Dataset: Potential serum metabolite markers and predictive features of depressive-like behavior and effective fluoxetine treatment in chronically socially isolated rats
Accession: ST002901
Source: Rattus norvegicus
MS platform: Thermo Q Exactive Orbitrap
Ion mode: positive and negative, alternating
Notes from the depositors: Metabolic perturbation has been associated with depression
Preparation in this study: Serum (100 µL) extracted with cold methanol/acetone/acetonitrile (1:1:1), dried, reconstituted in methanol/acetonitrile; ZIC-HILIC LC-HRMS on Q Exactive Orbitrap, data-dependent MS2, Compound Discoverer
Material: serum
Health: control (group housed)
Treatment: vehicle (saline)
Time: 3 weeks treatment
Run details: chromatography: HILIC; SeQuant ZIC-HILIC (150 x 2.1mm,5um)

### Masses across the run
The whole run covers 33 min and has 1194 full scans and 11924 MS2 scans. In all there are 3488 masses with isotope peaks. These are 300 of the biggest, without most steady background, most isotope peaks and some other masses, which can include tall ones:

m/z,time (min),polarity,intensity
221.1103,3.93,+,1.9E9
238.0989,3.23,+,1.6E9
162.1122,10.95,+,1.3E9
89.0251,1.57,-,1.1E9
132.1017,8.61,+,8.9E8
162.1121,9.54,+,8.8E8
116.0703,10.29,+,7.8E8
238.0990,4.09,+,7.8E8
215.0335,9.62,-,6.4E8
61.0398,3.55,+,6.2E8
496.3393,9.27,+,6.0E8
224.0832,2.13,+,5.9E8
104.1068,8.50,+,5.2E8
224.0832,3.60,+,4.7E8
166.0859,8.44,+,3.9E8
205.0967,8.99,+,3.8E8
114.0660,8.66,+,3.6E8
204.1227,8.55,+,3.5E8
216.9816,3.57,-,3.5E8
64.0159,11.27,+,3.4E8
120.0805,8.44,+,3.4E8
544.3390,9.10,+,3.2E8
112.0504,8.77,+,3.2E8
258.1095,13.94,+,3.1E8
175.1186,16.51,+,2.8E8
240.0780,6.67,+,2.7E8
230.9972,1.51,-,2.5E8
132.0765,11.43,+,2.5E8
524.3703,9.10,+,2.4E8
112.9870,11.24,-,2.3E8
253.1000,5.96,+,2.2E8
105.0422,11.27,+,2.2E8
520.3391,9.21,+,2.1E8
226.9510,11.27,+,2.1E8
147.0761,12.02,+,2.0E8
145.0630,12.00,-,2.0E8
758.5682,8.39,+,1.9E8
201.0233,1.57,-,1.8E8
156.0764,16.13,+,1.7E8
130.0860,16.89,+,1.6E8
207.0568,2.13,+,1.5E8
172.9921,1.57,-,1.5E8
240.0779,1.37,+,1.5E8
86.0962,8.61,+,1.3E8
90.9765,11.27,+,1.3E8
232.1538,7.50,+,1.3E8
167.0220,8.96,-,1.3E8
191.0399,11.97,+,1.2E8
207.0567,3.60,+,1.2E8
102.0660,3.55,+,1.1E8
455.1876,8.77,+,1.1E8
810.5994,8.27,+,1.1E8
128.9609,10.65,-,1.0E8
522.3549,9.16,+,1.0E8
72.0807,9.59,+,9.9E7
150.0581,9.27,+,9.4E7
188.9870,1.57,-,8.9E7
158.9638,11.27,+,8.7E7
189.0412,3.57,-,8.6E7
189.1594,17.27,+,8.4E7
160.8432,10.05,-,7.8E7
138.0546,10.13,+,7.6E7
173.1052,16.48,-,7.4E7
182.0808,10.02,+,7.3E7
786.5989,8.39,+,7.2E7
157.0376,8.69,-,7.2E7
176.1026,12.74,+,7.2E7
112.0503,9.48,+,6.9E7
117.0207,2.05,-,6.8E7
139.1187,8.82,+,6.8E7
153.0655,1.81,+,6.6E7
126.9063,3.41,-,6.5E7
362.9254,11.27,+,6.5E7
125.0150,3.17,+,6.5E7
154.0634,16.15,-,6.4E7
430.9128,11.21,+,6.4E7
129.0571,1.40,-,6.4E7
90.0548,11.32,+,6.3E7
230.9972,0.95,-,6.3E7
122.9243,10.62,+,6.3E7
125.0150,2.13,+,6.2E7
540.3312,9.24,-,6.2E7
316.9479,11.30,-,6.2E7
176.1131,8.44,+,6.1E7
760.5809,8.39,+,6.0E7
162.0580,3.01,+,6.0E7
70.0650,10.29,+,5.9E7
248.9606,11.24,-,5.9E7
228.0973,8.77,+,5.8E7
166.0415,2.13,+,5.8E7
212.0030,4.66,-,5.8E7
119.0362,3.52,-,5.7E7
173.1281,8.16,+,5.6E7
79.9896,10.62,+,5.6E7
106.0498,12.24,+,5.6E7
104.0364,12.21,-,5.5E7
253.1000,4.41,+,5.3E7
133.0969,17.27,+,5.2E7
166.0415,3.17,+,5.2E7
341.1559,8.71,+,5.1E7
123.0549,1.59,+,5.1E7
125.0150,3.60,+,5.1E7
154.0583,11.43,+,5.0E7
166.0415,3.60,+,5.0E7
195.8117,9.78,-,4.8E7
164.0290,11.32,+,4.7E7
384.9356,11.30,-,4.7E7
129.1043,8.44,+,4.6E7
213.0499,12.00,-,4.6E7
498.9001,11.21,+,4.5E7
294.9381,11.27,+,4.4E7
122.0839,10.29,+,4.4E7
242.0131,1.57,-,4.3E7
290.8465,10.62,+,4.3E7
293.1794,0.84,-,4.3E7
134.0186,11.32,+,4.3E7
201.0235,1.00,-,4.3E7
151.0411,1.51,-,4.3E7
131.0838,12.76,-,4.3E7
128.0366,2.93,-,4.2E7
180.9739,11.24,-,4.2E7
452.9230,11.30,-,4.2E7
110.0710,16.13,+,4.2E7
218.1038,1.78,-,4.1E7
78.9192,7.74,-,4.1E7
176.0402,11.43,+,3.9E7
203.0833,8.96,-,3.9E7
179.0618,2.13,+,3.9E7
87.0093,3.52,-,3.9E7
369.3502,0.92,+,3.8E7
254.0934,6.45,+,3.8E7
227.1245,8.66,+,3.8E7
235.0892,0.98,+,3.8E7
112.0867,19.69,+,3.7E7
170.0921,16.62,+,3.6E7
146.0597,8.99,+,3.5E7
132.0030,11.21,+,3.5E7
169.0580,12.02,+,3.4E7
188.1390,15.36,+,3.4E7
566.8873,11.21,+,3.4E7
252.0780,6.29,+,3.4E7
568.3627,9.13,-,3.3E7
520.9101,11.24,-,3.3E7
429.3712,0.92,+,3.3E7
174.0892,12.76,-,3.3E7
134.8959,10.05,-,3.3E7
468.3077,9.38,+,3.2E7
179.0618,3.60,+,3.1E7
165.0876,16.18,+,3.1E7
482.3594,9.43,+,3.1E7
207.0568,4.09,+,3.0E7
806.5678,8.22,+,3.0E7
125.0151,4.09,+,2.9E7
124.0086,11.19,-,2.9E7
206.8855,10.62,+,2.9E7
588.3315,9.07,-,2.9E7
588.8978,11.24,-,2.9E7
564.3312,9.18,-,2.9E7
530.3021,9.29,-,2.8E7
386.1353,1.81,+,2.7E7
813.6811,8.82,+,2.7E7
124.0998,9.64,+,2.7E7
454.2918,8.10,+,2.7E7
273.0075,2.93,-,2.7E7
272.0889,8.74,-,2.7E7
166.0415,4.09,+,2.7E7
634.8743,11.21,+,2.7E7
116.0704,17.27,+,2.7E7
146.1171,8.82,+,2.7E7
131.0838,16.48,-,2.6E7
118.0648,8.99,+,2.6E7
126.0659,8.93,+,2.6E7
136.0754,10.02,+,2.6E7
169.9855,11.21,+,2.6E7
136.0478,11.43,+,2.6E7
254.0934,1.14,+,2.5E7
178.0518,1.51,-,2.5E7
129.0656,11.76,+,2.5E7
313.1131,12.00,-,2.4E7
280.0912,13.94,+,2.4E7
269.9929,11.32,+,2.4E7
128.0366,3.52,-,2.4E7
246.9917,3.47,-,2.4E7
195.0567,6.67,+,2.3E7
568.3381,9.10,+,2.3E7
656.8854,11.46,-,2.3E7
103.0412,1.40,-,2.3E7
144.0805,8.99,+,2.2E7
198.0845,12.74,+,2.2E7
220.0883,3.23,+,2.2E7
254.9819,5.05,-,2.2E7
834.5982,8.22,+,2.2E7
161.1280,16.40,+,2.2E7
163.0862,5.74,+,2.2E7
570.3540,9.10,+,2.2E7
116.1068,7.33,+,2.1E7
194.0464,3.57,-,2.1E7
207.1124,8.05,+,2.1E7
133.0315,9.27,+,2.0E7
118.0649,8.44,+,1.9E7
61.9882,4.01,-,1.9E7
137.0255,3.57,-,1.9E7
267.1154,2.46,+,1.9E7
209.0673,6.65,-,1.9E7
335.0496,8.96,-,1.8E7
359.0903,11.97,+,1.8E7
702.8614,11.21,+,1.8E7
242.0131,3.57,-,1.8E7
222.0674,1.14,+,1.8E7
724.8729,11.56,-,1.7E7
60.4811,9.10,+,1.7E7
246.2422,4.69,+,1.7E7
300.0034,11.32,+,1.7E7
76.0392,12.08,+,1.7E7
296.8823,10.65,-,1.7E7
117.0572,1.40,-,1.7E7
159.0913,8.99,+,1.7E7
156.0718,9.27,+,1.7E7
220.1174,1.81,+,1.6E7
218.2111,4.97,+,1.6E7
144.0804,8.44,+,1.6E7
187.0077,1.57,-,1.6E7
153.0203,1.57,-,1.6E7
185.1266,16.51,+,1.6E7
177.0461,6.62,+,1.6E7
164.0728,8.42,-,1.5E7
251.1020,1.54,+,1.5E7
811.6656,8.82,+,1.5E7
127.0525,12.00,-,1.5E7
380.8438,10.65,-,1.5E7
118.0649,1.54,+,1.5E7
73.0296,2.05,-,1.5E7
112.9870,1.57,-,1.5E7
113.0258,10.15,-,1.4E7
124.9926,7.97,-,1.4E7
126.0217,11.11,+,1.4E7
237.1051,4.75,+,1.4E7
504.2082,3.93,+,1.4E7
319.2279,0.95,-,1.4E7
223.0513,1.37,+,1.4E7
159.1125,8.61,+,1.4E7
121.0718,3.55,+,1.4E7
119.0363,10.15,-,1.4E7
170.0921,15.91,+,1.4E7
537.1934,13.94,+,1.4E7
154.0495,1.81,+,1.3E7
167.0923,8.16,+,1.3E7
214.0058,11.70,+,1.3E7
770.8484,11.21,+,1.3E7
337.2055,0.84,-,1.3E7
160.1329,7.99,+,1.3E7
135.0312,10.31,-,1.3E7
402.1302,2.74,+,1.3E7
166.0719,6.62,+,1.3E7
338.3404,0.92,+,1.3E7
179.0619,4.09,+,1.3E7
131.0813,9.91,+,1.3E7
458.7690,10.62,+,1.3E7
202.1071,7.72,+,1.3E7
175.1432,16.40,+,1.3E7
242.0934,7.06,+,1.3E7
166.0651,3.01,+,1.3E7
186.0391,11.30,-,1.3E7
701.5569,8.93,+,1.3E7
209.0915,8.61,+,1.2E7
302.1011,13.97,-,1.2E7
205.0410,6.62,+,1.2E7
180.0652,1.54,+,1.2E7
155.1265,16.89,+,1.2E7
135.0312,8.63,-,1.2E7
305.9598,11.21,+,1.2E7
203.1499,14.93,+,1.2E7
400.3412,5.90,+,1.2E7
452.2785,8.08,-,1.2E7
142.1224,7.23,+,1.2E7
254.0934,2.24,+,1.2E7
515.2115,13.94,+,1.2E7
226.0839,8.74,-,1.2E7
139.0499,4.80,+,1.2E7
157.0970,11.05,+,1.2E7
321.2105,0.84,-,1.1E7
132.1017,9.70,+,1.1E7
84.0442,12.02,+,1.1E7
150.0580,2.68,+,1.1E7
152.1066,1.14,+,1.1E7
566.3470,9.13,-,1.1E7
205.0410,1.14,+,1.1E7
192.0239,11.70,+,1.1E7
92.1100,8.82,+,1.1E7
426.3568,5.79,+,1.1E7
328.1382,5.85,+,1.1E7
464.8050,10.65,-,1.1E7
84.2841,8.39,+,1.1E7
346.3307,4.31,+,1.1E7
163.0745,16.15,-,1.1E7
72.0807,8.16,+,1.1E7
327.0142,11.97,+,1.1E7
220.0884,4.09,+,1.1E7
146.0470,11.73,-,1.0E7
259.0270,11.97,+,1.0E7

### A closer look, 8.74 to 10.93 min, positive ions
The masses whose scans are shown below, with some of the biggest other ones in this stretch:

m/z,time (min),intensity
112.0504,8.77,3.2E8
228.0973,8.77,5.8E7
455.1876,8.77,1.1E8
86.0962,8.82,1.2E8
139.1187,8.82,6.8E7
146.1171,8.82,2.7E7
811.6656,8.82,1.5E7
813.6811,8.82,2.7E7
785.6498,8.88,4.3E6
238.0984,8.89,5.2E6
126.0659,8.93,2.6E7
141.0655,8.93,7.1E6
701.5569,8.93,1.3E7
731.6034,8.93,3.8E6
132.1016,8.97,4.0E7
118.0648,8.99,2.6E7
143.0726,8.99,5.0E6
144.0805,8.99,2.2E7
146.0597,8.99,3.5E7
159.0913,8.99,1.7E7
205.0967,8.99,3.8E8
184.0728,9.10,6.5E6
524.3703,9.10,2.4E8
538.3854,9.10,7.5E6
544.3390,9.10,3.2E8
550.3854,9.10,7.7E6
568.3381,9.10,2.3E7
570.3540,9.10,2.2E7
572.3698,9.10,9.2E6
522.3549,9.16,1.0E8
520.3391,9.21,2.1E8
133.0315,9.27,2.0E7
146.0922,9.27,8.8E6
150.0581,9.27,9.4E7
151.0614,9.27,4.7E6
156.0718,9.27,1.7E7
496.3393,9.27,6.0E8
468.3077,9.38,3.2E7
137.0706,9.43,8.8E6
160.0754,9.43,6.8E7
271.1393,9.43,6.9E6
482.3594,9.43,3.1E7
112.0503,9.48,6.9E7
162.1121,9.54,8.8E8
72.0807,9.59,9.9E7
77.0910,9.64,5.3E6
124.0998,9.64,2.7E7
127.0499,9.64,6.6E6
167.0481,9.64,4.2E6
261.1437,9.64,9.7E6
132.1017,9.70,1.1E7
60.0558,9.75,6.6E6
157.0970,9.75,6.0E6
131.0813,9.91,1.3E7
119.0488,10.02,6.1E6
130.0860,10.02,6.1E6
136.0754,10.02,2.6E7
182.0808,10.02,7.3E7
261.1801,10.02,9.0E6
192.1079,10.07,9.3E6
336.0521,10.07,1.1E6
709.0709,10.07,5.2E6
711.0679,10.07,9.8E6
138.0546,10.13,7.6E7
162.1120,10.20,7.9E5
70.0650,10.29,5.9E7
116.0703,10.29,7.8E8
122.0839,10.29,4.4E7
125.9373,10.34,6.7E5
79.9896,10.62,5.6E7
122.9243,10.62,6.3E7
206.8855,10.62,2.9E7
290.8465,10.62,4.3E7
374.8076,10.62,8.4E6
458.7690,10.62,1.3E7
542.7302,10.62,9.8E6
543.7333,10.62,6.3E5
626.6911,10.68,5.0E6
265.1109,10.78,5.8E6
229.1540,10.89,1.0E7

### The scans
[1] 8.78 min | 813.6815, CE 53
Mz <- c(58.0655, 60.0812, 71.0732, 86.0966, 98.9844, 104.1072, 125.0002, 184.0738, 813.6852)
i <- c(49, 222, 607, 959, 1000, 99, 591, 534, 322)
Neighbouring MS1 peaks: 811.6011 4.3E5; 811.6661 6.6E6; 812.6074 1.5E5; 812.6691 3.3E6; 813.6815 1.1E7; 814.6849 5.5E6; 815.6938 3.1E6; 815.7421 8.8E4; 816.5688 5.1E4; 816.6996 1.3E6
Fragment formulas: 184.0738 C5H15NO4P+, 125.0002 C2H6O4P+, 104.1072 C5H14NO+, 98.9844 H4O4P+, 86.0966 C5H12N+, 60.0812 C3H10N+. Fragments are those of a sphingomyelin. Mass fits SM 42:2;O2, C47H93N2O6P, as [M+H]+. Sum composition; the individual chains are not resolved.

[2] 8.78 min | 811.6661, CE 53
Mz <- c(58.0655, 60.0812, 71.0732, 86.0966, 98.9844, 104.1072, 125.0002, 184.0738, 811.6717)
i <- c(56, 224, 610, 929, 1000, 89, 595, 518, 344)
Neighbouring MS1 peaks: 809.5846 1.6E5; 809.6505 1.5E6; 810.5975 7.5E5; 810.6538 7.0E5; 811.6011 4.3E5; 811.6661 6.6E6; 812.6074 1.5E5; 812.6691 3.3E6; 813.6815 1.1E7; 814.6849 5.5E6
Fragment formulas: 184.0738 C5H15NO4P+, 125.0002 C2H6O4P+, 104.1072 C5H14NO+, 98.9844 H4O4P+, 86.0966 C5H12N+, 60.0812 C3H10N+. sphingomyelin; SM 42:3;O2; C47H91N2O6P; [M+H]+.

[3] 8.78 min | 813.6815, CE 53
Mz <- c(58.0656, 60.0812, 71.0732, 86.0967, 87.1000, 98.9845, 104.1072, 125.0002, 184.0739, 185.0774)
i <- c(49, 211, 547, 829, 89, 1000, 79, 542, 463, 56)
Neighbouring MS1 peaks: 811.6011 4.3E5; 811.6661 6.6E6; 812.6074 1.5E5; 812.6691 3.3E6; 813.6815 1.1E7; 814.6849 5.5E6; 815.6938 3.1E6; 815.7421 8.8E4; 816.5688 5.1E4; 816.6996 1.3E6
[M+H]+ of SM 42:2;O2, C47H93N2O6P. This scan alone may not settle the call. Confidence 0.93.

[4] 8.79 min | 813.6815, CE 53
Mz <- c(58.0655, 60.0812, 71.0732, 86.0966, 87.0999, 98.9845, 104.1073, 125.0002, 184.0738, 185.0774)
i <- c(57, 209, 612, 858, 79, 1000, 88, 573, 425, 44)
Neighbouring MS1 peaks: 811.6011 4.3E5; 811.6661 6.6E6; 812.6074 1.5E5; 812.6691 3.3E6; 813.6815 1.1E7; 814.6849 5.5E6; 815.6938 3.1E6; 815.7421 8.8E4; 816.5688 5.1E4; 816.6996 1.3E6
[M+H]+ of SM 42:2;O2, C47H93N2O6P. This scan alone may not settle the call. Confidence 0.93.

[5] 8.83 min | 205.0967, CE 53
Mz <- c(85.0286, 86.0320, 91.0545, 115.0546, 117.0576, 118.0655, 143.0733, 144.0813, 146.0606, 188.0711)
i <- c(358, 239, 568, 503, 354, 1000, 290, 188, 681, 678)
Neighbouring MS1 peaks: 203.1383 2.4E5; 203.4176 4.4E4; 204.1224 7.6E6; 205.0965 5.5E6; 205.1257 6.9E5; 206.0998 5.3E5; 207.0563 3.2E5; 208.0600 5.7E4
Assigned ions: 188.0711 C11H10NO2+, 146.0606 C9H8NO+, 118.0655 C8H8N+, 91.0545 C7H7+. C11H12N2O2, seen as [M+H]+. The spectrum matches Tryptophan, NC(Cc1c[nH]c2ccccc12)C(=O)O (MSI level 2). (Organoheterocyclic compounds / Indoles and derivatives)

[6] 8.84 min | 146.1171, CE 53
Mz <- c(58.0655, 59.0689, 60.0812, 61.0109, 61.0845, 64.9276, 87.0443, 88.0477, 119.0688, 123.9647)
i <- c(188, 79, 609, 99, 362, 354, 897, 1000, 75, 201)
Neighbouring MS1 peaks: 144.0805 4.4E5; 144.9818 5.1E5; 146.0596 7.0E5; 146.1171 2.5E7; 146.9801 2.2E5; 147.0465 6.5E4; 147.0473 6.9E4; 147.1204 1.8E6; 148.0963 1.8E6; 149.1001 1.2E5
Neutral losses: C3H9N to 87.0443. Assigned ions: 87.0443 C4H7O2+, 60.0812 C3H10N+, 58.0655 C3H8N+. Ion formula C7H16NO2+; adduct and structure open. Some main peaks are unassigned, so the spectrum may be mixed.

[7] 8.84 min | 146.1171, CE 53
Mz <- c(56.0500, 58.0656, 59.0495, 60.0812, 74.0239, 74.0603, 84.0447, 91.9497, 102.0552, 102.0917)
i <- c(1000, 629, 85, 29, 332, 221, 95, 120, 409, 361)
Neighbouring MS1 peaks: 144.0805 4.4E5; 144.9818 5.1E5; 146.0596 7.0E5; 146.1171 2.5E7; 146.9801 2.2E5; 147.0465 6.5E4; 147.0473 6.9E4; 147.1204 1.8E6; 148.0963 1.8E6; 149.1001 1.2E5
Fragments: 102.0917 C5H12NO+, 102.0552 C4H8NO2+, 58.0656 C3H8N+, 56.0500 C3H6N+. Ion formula C7H16NO2+; adduct and structure open. Confidence 0.97.

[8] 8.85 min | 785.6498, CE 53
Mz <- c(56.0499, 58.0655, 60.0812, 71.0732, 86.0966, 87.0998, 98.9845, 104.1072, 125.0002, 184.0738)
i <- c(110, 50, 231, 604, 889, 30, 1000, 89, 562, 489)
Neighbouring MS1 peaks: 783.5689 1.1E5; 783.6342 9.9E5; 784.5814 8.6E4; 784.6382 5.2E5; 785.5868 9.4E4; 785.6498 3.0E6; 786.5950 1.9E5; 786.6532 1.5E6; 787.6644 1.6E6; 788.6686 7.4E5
Assigned ions: 98.9845 H4O4P+, 86.0966 C5H12N+. Likely the lipid SM 40:2;O2 (C45H90N2O6P, [M]+). Confidence 0.88.

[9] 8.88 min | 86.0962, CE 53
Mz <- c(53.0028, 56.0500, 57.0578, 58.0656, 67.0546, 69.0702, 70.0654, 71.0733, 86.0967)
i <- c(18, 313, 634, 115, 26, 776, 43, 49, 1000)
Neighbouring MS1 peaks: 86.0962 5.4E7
Fragments: 69.0702 C5H9+, 56.0500 C3H6N+. Ion formula C5H12N+; adduct and structure open. Confidence 1.00.

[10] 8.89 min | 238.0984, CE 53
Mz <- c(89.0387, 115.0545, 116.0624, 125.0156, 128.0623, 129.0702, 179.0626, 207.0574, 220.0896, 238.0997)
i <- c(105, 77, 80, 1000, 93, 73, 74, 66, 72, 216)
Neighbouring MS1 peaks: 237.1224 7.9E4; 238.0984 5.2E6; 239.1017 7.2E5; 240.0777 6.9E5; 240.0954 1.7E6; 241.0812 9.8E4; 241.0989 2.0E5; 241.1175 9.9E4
Assigned ions: 129.0702 C10H9+, 125.0156 C7H6Cl+, 115.0545 C9H7+, 89.0387 C7H5+. [M+H]+, C13H16ClNO, C1(NC)(c2ccccc2Cl)CCCCC1=O, Ketamine [level 2]. Compound class: Benzene and substituted derivatives.

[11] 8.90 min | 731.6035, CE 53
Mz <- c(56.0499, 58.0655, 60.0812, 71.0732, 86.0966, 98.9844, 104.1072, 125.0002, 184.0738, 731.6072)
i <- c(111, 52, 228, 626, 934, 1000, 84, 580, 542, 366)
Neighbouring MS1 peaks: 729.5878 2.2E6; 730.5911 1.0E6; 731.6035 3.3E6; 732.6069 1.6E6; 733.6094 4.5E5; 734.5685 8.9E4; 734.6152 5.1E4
Fragment formulas: 125.0002 C2H6O4P+, 98.9844 H4O4P+, 86.0966 C5H12N+. SM 36:1;O2, C41H83N2O6P, [M+H]+; sphingomyelin by its class-specific fragments.

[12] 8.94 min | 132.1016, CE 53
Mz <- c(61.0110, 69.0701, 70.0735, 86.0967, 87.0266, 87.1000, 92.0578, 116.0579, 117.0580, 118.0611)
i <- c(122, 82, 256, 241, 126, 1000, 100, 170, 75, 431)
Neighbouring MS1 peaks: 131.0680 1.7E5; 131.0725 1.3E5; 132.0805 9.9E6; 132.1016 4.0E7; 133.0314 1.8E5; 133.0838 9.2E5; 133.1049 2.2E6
Neutral losses: CH2O2 to 86.0967. Assigned product ions: 86.0967 C5H12N+, 69.0701 C5H9+. Ion C6H14NO2+, likely [M+H]+ of C6H13NO2; structure open. Some main peaks are unassigned, so the spectrum may be mixed.

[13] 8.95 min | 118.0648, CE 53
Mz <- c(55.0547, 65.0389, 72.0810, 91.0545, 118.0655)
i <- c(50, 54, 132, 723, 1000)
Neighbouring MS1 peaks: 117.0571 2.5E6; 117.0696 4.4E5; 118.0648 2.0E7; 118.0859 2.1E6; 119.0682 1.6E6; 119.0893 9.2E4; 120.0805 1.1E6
Appears at about the same time as scan 5, whose fragments include this mass, so it may be a piece formed before the scan. Without that clue: Ion formula C8H8N+; adduct and structure open. Confidence 1.00.

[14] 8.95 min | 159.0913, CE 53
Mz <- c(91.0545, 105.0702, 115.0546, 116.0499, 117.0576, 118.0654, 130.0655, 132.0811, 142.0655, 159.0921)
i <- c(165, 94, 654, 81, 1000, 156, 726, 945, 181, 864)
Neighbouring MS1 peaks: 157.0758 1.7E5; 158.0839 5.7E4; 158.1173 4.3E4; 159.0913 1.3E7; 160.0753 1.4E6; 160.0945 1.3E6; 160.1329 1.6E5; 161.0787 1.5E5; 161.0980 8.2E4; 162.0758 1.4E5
Assigned ions: 142.0655 C10H8N+, 132.0811 C9H10N+, 130.0655 C9H8N+, 118.0654 C8H8N+, 115.0546 C9H7+, 91.0545 C7H7+. Ion C10H11N2+, likely [M+H]+ of C10H10N2; structure open. Confidence 0.94. Class: Indoles and derivatives.
Possible structures for C10H10N2 [M+H]+ (probability): 1,2,3,4-tetrahydropyrrolo[2,3-b]indole, c1ccc2c3c([nH]c2c1)NCC3 (39%); 3-(aziridin-2-yl)-1H-indole, c1ccc2c(C3CN3)c[nH]c2c1 (10%); 2-(1H-indol-3-yl)ethanimine, N=CCc1c[nH]c2ccccc12 (6%); not listed (45%)

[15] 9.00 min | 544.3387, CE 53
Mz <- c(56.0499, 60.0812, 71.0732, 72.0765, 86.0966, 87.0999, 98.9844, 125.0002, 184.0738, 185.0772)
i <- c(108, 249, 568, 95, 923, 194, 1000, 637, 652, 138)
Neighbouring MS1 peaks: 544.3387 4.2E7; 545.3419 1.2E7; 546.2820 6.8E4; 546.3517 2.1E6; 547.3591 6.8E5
Peaks explained: 98.9844 H4O4P+, 86.0966 C5H12N+. Level 3: LPC 20:4 | C28H50NO7P | [M+H]+. Double-bond position and branching are not determined.

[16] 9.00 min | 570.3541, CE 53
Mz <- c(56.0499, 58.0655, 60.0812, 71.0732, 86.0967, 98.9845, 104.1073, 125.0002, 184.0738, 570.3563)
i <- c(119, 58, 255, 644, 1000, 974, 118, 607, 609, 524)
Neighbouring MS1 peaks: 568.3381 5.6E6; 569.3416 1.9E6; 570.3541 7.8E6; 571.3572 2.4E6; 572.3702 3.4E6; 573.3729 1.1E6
LPC 22:5, C30H52NO7P, [M+H]+; lysophosphatidylcholine by its class-specific fragments. Double-bond position and branching are not determined.

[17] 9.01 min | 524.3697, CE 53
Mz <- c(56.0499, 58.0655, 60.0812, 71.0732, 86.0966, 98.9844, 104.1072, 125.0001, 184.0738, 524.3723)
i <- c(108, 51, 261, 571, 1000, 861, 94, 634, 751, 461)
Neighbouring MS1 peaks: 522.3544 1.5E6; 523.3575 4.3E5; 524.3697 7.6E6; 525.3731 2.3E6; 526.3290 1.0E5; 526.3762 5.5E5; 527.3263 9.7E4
Fragments: 184.0738 C5H15NO4P+, 125.0001 C2H6O4P+, 98.9844 H4O4P+, 86.0966 C5H12N+. Lipid: LPC 18:0 (C26H54NO7P, [M+H]+). Branching and the place of the chain on the backbone are not determined.

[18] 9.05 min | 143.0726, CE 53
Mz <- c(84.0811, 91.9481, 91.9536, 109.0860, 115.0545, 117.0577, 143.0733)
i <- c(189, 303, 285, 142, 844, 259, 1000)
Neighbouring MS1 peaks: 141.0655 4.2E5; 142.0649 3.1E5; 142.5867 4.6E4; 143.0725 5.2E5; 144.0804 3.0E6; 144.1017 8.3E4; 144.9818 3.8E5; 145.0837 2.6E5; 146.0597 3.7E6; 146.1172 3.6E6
This mass peaks at the same time as that of scan 5, whose fragments include this mass, so it may be a piece broken off in the ion source. Without that clue: Neutral losses: H2S to 109.0860. No confident formula. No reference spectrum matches.

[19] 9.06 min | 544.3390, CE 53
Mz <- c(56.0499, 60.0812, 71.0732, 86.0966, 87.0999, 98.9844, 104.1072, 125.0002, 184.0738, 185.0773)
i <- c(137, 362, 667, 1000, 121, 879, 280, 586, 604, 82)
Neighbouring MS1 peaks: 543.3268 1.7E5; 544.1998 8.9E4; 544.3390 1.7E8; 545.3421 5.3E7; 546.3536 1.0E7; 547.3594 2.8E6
Assigned ions: 98.9844 H4O4P+, 86.0966 C5H12N+. [M+H]+ of LPC 20:4, C28H50NO7P (rule-based lipid annotation). Double-bond position and branching are not determined.

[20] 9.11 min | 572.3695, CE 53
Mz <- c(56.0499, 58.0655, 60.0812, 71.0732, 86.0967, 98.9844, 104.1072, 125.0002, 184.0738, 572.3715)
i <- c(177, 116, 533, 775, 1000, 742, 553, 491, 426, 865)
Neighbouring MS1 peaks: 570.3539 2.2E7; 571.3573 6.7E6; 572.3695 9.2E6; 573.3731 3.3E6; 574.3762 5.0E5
[M+Na]+ of LPC 20:1, C28H56NO7P. Another ion of the same compound would help confirm this. Confidence 0.92.

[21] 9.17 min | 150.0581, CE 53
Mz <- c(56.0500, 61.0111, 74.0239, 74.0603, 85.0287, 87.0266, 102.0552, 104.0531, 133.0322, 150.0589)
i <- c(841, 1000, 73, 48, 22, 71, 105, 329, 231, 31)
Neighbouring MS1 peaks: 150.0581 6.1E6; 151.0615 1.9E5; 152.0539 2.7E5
Losses: CH2O2 (formic acid (or H2O + CO)) to 104.0531. Neutral formula C5H11NO2S ([M+H]+); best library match Methionine, SMILES CSCCC(N)C(=O)O. A positional isomer or stereoisomer could give the same spectrum. (Carboxylic acids and derivatives)

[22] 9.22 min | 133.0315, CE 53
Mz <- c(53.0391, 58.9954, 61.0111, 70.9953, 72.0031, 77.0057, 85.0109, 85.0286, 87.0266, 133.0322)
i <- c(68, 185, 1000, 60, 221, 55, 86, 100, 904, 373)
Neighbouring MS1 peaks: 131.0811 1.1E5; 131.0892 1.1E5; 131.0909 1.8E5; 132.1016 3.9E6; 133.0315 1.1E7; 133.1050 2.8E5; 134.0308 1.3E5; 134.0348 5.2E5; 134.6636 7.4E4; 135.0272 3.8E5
Appears at about the same time as scan 21, and the two masses fit one molecule, C5H11NO2S, as [M+H]+ there and [M+H-NH3]+ here. So this ion is probably C5H9O2S+.

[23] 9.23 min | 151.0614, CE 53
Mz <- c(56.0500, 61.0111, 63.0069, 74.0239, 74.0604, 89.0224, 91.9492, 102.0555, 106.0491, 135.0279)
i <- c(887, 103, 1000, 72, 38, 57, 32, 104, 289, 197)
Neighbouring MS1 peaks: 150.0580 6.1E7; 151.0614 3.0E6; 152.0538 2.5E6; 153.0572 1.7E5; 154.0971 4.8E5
Ion formula C5H12NO2S+; adduct and structure open. The selected precursor is its M+1 isotope peak.

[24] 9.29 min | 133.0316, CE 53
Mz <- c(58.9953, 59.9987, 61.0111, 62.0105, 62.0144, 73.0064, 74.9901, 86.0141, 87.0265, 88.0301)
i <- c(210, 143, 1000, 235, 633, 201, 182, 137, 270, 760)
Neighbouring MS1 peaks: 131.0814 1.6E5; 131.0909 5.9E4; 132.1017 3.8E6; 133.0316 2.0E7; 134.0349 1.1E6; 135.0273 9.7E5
Appears at about the same time as scan 21, and the two masses fit one molecule, C5H11NO2S, as [M+H]+ there and [M+H-NH3]+ here. The ion is then C5H9O2S+.
Possible structures (probability): methyl 3-sulfanylidenebutanoate, COC(=O)CC(C)=S as [M+H]+ (8%); 2-Carboxy-1-methylthietanium, C[S+]1CCC1C(=O)O as [M]+ (7%); CC1=CCS(=O)(=O)C1 as [M+H]+ (5%); not listed (80%)

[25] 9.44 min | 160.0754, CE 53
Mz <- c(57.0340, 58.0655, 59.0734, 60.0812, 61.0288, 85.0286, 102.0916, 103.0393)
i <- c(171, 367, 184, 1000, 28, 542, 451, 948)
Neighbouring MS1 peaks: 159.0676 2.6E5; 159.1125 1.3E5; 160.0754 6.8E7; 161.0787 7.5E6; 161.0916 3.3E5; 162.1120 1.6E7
Tentative composition C10H10NO+. This scan alone may not settle the call. Some main peaks are unassigned, so the spectrum may be mixed.

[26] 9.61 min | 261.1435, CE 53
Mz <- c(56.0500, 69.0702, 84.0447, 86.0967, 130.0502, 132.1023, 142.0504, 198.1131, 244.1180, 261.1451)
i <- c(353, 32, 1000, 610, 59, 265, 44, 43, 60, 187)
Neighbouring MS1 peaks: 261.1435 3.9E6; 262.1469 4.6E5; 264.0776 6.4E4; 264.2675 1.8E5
Losses: C5H7NO3 (pyroglutamic acid) to 132.1023. Diagnostic: 86.0967 leucine/isoleucine immonium. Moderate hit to gamma-Glutamylleucine, CC(C)CC(NC(=O)CCC(N)C(=O)O)C(=O)O; C11H20N2O5 as [M+H]+. The formula is firmer than the structure. Compound class: Carboxylic acids and derivatives.

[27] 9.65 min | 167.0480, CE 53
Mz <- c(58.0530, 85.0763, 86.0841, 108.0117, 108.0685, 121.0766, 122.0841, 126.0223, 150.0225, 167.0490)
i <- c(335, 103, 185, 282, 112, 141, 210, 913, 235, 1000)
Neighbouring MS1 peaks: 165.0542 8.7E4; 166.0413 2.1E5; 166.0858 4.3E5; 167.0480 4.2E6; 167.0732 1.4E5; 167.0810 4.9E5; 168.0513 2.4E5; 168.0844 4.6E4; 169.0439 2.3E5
Assigned product ions: 150.0225 C4H8NO3S+, 126.0223 C2H8NO3S+, 108.0117 C2H6NO2S+, 85.0763 C4H9N2+. Ion formula C4H11N2O3S+; adduct and structure open. Confidence 0.94. Class: Organic sulfonic acids and derivatives.

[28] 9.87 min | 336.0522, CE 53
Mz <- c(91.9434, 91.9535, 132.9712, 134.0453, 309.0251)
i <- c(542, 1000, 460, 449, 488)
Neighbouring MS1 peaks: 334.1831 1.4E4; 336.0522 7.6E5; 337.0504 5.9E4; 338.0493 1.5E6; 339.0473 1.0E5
Reads as inorganic or metal-containing ion. Confidence 0.65.

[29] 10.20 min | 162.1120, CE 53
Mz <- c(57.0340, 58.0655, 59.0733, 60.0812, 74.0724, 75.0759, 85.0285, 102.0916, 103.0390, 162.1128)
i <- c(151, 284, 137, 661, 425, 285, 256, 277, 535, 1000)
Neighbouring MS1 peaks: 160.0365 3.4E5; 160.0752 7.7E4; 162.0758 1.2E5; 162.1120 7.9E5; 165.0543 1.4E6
Fragment formulas: 103.0390 C4H7O3+, 102.0916 C5H12NO+, 85.0285 C4H5O2+, 60.0812 C3H10N+, 58.0655 C3H8N+, 57.0340 C3H5O+. Ion formula C7H16NO3+; adduct and structure open. Confidence 1.00.

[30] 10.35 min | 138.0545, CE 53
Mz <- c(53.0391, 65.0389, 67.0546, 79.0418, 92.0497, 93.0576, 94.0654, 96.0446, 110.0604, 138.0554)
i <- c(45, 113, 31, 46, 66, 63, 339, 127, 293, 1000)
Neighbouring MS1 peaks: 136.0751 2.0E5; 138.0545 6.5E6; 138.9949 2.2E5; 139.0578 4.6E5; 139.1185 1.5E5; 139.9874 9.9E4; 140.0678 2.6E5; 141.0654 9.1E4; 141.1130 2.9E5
Fragments: 110.0604 C6H8NO+, 94.0654 C6H8N+. Ion formula C7H8NO2+; adduct and structure open. Confidence 1.00. Class: Pyridines and derivatives.

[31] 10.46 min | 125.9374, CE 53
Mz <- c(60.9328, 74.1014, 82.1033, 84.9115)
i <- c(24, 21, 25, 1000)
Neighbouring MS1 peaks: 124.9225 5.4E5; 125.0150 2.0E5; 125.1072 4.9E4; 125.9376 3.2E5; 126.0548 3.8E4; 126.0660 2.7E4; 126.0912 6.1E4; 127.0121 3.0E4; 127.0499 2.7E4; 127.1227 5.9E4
Reads as inorganic or metal-containing ion. Confidence 0.65.

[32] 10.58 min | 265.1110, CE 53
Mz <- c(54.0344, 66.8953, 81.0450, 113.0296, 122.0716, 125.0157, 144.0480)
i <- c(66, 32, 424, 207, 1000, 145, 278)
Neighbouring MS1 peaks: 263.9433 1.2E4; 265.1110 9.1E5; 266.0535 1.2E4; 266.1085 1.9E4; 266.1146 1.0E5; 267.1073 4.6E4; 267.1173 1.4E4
Fragments: 122.0716 C6H8N3+, 81.0450 C4H5N2+. C12H17N4OS, seen as [M]+. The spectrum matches Thiamine, Cc1ncc(C[n+]2csc(CCO)c2C)c(=N)[nH]1 (MSI level 2). Belongs to Diazines.

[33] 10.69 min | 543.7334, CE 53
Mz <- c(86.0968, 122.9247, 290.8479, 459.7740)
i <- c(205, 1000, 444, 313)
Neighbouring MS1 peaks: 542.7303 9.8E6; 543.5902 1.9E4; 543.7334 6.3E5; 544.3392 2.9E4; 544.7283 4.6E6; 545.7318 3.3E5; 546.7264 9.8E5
Reads as inorganic or metal-containing ion. Confidence 0.65.

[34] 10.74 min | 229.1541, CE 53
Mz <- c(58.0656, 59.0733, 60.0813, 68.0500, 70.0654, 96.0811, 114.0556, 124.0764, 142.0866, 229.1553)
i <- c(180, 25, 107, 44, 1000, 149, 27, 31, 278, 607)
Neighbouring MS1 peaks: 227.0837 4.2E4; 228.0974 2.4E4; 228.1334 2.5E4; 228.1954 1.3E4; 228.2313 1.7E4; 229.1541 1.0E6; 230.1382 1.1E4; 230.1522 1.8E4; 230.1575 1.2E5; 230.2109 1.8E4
Ion formula C11H21N2O3+; adduct and structure open. Confidence 0.99. Class: Carboxylic acids and derivatives.

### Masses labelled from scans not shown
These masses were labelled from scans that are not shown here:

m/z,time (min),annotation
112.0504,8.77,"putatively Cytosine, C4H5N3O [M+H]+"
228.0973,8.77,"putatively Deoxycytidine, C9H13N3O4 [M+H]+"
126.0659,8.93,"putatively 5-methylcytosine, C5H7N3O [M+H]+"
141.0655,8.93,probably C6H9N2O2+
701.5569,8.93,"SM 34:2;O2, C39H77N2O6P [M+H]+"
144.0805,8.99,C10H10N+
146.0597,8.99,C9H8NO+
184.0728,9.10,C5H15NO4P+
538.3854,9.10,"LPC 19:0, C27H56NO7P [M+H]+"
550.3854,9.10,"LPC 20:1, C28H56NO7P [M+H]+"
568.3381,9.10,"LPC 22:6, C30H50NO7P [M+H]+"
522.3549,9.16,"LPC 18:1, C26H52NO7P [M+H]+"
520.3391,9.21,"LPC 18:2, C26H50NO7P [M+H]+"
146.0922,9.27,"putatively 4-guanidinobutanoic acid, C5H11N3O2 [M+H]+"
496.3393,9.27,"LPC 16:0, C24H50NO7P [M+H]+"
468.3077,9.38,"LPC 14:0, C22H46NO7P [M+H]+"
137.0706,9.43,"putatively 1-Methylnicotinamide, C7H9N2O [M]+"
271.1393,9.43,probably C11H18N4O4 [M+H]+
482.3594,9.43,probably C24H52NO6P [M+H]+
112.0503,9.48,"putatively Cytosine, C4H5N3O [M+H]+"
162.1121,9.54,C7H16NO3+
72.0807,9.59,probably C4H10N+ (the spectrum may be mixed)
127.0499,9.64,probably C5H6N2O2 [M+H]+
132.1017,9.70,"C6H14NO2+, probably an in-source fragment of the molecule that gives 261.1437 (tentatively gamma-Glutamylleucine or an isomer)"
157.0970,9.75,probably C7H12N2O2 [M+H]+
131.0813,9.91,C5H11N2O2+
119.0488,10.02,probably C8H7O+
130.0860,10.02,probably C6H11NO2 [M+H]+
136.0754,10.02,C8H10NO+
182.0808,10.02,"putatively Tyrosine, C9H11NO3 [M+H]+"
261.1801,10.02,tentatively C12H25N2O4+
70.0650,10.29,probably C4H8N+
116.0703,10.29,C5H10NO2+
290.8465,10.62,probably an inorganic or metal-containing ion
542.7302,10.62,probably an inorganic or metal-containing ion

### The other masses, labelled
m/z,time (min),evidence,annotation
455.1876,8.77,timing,probably [2M+H]+ of the molecule that gives 228.0973 (putatively Deoxycytidine)
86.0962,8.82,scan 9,C5H12N+
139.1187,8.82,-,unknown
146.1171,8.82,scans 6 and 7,probably C7H16NO2+ (the spectrum may be mixed)
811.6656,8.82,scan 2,"SM 42:3;O2, C47H91N2O6P [M+H]+"
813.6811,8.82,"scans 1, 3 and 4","SM 42:2;O2, C47H93N2O6P [M+H]+"
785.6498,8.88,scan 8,"likely SM 40:2;O2, C45H90N2O6P [M]+"
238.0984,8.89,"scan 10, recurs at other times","putatively Ketamine, C13H16ClNO [M+H]+ (perhaps background, or a peak's tail)"
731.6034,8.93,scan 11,"SM 36:1;O2, C41H83N2O6P [M+H]+"
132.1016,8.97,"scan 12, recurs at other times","probably C6H13NO2 [M+H]+ (the spectrum may be mixed) (perhaps background, or a peak's tail)"
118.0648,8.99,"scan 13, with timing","C8H8N+, probably an in-source fragment of the molecule that gives 205.0967 (putatively Tryptophan)"
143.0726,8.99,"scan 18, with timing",probably an in-source fragment of the molecule that gives 205.0967 (putatively Tryptophan)
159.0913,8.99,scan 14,probably C10H10N2 [M+H]+
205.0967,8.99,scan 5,"putatively Tryptophan, C11H12N2O2 [M+H]+"
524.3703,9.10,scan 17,"LPC 18:0, C26H54NO7P [M+H]+"
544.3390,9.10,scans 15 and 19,"LPC 20:4, C28H50NO7P [M+H]+"
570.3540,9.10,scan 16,"LPC 22:5, C30H52NO7P [M+H]+"
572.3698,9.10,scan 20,"likely LPC 20:1, C28H56NO7P [M+Na]+"
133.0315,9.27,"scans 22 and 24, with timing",probably [M+H-NH3]+ of the molecule that gives 150.0581 (putatively Methionine)
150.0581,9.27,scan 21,"putatively Methionine, C5H11NO2S [M+H]+"
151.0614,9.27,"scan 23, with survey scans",probably an isotope peak of 150.0581
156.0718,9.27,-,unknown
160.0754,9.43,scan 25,tentatively C10H10NO+ (the spectrum may be mixed)
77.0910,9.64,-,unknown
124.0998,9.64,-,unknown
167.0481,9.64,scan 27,C4H11N2O3S+
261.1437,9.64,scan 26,"tentatively gamma-Glutamylleucine or an isomer, C11H20N2O5 [M+H]+"
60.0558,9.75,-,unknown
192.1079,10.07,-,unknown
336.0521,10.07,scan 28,probably an inorganic or metal-containing ion
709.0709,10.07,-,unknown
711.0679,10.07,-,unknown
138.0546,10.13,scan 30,C7H8NO2+
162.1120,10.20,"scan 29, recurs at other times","C7H16NO3+ (perhaps background, or a peak's tail)"
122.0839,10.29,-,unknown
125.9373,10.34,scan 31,probably an inorganic or metal-containing ion
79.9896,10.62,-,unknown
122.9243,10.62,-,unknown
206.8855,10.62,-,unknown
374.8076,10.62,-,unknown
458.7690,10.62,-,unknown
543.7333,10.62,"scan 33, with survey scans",probably an isotope peak of 542.7302
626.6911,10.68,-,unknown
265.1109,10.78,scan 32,"putatively Thiamine, C12H17N4OS [M]+"
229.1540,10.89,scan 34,C11H21N2O3+

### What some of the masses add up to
- At 8.77 min, 2 masses probably come from one molecule, putatively Deoxycytidine (C9H13N3O4): 228.0973 [M+H]+ and 455.1876 [2M+H]+.
- At 8.99 min, 3 masses probably come from one molecule, putatively Tryptophan (C11H12N2O2): 205.0967 [M+H]+, 118.0648 fragment and 143.0726 fragment.
- At 9.27 min, 2 masses probably come from one molecule, putatively Methionine (C5H11NO2S): 150.0581 [M+H]+ and 133.0315 [M+H-NH3]+.
- At 9.64 min, 2 masses probably come from one molecule, tentatively gamma-Glutamylleucine or an isomer (C11H20N2O5): 261.1437 [M+H]+ and 132.1017 fragment.